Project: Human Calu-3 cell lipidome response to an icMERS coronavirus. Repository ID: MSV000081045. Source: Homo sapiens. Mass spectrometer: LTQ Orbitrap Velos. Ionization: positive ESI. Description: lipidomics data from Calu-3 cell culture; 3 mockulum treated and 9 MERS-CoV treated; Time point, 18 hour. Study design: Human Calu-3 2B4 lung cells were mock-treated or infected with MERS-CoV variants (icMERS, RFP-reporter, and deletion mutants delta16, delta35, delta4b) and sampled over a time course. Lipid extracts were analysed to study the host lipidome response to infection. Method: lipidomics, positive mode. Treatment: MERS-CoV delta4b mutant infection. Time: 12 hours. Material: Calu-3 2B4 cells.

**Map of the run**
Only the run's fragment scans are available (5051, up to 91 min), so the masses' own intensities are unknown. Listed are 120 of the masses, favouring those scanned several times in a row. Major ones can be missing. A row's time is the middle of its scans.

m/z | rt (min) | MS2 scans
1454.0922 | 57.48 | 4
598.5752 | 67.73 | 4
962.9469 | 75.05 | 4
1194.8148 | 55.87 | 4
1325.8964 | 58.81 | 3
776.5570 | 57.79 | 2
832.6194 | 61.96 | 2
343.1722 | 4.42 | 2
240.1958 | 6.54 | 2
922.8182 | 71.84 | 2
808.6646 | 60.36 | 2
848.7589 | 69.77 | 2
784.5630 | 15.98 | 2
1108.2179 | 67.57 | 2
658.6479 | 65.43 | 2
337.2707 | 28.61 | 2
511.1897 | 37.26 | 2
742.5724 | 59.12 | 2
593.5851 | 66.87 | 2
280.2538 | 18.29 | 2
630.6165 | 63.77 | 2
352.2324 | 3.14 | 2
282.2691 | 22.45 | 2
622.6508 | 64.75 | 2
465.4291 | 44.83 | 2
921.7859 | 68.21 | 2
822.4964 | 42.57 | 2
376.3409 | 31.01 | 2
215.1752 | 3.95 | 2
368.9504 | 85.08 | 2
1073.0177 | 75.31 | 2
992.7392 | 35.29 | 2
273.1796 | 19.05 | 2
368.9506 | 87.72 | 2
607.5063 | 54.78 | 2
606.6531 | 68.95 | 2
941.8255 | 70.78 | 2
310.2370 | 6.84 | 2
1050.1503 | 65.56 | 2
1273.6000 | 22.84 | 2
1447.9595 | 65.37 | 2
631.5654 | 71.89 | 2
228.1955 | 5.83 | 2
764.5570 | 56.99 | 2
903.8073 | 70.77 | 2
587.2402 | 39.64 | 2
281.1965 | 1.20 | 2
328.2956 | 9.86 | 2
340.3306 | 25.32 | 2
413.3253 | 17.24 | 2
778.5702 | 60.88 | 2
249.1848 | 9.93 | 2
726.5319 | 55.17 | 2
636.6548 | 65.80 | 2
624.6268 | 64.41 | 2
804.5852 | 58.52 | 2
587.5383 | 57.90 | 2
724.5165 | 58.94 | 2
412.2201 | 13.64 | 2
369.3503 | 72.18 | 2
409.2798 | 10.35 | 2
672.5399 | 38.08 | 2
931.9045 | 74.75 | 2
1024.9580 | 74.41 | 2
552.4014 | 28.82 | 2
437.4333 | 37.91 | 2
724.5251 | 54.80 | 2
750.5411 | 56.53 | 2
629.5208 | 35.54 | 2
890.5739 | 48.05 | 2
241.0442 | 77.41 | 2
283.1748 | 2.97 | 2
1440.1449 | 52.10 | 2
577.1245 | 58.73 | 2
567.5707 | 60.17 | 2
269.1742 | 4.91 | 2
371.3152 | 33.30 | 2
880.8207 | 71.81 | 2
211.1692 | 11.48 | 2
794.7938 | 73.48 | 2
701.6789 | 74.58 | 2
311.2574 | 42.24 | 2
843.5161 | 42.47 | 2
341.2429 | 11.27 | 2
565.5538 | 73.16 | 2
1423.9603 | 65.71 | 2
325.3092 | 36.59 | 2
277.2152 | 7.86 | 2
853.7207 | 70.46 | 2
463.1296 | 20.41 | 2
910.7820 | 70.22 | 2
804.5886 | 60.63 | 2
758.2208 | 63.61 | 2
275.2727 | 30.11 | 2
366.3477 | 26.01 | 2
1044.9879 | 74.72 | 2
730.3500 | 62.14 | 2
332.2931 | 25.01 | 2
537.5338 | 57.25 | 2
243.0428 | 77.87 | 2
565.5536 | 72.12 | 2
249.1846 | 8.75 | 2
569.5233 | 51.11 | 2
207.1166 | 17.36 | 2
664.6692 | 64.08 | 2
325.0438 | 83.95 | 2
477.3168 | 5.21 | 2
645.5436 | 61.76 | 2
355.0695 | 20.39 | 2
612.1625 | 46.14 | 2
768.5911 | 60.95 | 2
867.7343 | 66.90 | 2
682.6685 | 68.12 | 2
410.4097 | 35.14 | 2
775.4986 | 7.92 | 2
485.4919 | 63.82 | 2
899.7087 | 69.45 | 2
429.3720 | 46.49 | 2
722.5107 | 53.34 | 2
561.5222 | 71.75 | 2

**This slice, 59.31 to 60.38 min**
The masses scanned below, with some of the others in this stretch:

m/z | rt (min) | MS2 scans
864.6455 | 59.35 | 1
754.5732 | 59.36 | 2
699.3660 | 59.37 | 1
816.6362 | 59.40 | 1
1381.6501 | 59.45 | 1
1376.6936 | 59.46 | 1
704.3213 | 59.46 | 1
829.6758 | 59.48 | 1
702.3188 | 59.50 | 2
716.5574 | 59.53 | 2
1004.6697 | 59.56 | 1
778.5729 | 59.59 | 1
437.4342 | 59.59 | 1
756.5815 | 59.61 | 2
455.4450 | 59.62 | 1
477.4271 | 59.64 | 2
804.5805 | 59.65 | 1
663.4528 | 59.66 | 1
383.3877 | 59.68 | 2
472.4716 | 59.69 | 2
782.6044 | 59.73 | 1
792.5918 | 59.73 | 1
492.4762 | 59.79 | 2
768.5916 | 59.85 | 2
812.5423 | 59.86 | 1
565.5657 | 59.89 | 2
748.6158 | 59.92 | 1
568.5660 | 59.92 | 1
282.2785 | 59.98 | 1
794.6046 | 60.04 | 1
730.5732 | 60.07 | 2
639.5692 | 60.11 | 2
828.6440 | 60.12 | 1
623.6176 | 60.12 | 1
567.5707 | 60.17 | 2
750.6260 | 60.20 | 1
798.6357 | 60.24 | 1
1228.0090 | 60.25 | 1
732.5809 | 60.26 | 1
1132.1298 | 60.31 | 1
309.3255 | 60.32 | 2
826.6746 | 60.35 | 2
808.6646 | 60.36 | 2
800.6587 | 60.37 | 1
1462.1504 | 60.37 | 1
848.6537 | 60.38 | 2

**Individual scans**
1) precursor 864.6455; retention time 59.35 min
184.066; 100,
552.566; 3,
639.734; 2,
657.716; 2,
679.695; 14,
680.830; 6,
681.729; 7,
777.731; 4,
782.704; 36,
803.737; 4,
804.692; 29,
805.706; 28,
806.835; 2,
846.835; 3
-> Best ion formula, uncertain: C50H91NO8P+.

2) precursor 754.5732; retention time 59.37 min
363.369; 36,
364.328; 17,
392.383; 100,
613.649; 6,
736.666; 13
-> Composition C43H81NO7P+; not identified further. A better scan would help confirm this. Some main peaks are unassigned, so the spectrum may be mixed.

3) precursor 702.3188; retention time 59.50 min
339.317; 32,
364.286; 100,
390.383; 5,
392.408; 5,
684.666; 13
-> Ranked ion formulas (unconfirmed): C31H54NNaO13P+, score 0.34.

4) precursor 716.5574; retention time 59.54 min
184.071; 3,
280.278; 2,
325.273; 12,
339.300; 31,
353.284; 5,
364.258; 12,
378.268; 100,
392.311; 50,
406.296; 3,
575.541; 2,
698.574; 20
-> Composition C40H79NO7P+; not identified further. A better scan would help confirm this.

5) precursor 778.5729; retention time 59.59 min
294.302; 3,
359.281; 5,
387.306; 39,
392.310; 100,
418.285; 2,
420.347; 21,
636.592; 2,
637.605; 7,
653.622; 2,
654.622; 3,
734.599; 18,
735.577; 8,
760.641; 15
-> Composition C45H81NO7P+; not identified further. A better scan would help confirm this.

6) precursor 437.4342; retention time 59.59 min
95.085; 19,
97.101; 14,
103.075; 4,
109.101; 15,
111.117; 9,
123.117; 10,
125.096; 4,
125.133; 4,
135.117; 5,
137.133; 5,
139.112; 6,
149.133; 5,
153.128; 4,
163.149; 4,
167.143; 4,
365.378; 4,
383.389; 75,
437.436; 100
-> Best ion formula, uncertain: C29H57O2+. This ion alone may not settle the call. Estimated probability 0.55.

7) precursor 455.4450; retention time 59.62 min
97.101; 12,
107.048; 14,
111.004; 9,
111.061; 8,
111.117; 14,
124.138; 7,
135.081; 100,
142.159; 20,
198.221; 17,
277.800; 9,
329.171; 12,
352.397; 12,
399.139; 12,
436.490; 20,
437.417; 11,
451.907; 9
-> Best ion formula, uncertain: C29H59O3+. A better scan would help confirm this.

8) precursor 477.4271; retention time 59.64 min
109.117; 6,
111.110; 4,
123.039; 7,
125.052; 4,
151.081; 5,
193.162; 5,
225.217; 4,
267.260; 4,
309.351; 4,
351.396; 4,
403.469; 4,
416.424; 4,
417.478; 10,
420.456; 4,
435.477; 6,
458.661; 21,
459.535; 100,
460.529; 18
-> Best ion formula, uncertain: C29H58NaO3+. This ion alone may not settle the call.

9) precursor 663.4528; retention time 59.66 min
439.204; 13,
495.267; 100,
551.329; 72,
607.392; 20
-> Mass differences fit C4H8 to 607.392. Likely Tris(2,4-di-tert-butylphenyl)phosphate, CC(C)(C)c1ccc(OP(=O)(Oc2ccc(C(C)(C)C)cc2C(C)(C)C)Oc2ccc(C(C)(C)C)cc2C(C)(C)C)c(C(C)(C)C)c1 or a close isomer (C42H63O4P, [M+H]+). Estimated probability 0.75.
Structure candidates for C42H63O4P [M+H]+, most likely first:
- Tris(2,4-di-tert-butylphenyl)phosphate, CC(C)(C)c1ccc(OP(=O)(Oc2ccc(C(C)(C)C)cc2C(C)(C)C)Oc2ccc(C(C)(C)C)cc2C(C)(C)C)c(C(C)(C)C)c1: 40%
- tris(3,5-ditert-butylphenyl) phosphate, CC(C)(C)c1cc(OP(=O)(Oc2cc(C(C)(C)C)cc(C(C)(C)C)c2)Oc2cc(C(C)(C)C)cc(C(C)(C)C)c2)cc(C(C)(C)C)c1: 4%
- something else: 56%

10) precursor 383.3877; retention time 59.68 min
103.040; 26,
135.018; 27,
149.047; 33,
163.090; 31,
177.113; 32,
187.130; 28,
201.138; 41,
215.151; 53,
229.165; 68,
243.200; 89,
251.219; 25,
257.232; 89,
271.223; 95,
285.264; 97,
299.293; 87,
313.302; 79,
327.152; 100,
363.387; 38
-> Best ion formula, uncertain: C25H51O2+. A better scan would help confirm this. Some main peaks are unassigned, so the spectrum may be mixed.

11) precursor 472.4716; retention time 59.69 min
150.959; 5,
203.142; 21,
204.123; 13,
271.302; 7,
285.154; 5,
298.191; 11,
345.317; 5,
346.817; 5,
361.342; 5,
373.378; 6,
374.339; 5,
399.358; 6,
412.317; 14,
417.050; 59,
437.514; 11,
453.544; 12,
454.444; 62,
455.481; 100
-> Best ion formula, uncertain: C29H62NO3+. A better scan would help confirm this.

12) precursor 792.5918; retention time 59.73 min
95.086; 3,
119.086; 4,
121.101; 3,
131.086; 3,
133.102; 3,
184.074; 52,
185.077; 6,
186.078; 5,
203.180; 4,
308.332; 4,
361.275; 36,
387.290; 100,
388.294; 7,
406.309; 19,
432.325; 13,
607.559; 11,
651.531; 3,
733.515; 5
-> Best ion formula, uncertain: C46H83NO7P+. Estimated probability 0.80.

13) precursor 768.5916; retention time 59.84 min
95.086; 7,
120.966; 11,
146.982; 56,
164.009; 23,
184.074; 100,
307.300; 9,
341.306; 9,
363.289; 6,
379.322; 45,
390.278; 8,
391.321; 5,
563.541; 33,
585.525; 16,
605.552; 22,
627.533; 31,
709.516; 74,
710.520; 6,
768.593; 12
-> By mass alone: 95.086 C7H11+.

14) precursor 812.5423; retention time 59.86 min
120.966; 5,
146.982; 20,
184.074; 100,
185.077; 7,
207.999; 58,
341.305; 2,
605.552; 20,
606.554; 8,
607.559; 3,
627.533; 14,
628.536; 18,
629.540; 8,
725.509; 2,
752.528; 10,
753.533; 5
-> Likely the lipid PS 38:4 (C44H78NO10P, [M+H]+). Estimated probability 0.90.

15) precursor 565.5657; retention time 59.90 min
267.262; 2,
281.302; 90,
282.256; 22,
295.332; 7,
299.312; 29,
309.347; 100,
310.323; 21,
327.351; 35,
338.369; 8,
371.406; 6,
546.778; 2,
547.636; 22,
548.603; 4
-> Composition C36H73N2O2+; not identified further. A better scan would help confirm this. Some main peaks are unassigned, so the spectrum may be mixed.

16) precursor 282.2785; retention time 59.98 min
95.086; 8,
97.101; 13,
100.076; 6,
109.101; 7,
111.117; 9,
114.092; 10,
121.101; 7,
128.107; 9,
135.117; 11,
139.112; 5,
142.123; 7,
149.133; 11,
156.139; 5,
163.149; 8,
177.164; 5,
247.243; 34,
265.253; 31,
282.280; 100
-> Mass differences fit NH3 to 265.253, H2O + NH3 to 247.243. A weak lead: FA 18:1 amide, C18H35NO, [M+H]+. Estimated probability 0.61.

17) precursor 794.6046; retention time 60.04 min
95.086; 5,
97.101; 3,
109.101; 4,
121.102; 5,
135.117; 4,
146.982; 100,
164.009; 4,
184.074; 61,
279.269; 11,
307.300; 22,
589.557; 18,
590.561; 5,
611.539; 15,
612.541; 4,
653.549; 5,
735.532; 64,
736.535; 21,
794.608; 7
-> A weak lead: PC O-36:2, C44H86NO7P, [M+Na]+. Estimated probability 0.66.

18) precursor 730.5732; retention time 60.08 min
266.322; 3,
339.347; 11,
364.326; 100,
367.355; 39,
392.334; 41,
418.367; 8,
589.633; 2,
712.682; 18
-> Composition C41H81NO7P+; not identified further. A better scan would help confirm this.

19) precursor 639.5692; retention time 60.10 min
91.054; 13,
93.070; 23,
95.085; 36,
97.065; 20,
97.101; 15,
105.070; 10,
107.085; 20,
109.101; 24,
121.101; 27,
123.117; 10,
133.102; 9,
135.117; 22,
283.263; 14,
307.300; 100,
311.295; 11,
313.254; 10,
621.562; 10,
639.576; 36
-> Mass differences fit H2O to 621.562. Best ion formula, uncertain: C43H75O3+.

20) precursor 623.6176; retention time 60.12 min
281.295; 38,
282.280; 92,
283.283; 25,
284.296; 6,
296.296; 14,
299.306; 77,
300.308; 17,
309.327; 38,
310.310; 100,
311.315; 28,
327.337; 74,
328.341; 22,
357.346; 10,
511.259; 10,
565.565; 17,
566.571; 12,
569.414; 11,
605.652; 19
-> Best ion formula, uncertain: C38H79N4O2+. A better scan would help confirm this. Estimated probability 0.72.
Structure candidates for C38H78N4O2 [M+H]+, most likely first:
- CCCCCCCCCCCCCCCC(=O)NCCNCCNCCNC(=O)CCCCCCCCCCCCCCC: 27%
- something else: 73%

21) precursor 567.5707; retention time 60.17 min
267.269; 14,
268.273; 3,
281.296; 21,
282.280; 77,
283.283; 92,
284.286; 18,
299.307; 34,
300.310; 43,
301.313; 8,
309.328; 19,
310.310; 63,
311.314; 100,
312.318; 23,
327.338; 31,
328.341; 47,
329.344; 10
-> Composition C36H73N2O2+; not identified further. What was isolated is the M+2 isotope of that ion.

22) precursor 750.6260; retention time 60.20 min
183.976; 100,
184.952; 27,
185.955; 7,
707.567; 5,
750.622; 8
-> Best ion formula, uncertain: C42H87NO7P+. What was isolated is the M+2 isotope of that ion.

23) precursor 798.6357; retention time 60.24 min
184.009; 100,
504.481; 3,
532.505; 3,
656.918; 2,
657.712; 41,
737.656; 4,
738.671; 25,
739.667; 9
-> Best ion formula, uncertain: C46H89NO7P+. A better scan would help confirm this.

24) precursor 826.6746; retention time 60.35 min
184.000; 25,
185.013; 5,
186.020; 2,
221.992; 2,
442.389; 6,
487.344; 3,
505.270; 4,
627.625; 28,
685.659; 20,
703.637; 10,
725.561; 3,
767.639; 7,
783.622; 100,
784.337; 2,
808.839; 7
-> Best ion formula, uncertain: C48H92NO9+. A better scan would help confirm this. Estimated probability 0.71.

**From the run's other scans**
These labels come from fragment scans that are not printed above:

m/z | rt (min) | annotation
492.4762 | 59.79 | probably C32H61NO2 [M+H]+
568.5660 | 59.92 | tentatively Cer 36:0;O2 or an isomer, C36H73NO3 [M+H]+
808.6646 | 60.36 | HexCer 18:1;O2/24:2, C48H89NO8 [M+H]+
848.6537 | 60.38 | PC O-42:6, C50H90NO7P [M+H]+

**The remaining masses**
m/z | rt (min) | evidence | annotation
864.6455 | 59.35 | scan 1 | tentatively C50H91NO8P+
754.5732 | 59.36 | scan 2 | probably C43H81NO7P+ (the spectrum may be mixed)
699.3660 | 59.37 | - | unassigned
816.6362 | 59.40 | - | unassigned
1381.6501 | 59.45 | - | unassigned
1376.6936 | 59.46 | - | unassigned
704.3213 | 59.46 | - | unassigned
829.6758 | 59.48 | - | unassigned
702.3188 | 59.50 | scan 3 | unassigned
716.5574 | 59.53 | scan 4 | probably C40H79NO7P+
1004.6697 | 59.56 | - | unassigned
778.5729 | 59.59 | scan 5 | probably C45H81NO7P+
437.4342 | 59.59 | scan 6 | tentatively C29H57O2+
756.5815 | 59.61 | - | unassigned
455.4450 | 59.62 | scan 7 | tentatively C29H59O3+
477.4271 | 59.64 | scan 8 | tentatively C29H58NaO3+
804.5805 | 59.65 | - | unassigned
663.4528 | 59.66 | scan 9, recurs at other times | likely Tris(2,4-di-tert-butylphenyl)phosphate or an isomer, C42H63O4P [M+H]+, usually a lab contaminant (perhaps background, or a peak's tail)
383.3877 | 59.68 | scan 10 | tentatively C25H51O2+ (the spectrum may be mixed)
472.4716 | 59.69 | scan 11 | tentatively C29H62NO3+
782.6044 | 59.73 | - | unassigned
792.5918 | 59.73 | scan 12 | tentatively C46H83NO7P+
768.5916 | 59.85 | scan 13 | unassigned
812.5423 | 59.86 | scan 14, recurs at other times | likely PS 38:4, C44H78NO10P [M+H]+ (perhaps background, or a peak's tail)
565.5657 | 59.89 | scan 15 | probably C36H73N2O2+ (the spectrum may be mixed)
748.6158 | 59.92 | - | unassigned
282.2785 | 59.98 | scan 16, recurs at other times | tentatively FA 18:1 amide, C18H35NO [M+H]+, usually a lab contaminant (perhaps background, or a peak's tail)
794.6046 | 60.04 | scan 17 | tentatively PC O-36:2, C44H86NO7P [M+Na]+
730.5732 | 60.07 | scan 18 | probably C41H81NO7P+
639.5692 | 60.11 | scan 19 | tentatively C43H75O3+
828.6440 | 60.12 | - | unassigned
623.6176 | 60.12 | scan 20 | tentatively C38H79N4O2+
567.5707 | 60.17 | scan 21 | perhaps an isotope peak of C36H73N2O2+
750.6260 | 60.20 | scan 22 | perhaps an isotope peak of C42H87NO7P+
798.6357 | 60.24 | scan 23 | tentatively C46H89NO7P+
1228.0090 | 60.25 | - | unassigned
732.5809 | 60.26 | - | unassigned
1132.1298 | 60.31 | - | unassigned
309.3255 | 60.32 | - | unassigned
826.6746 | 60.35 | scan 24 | tentatively C48H92NO9+
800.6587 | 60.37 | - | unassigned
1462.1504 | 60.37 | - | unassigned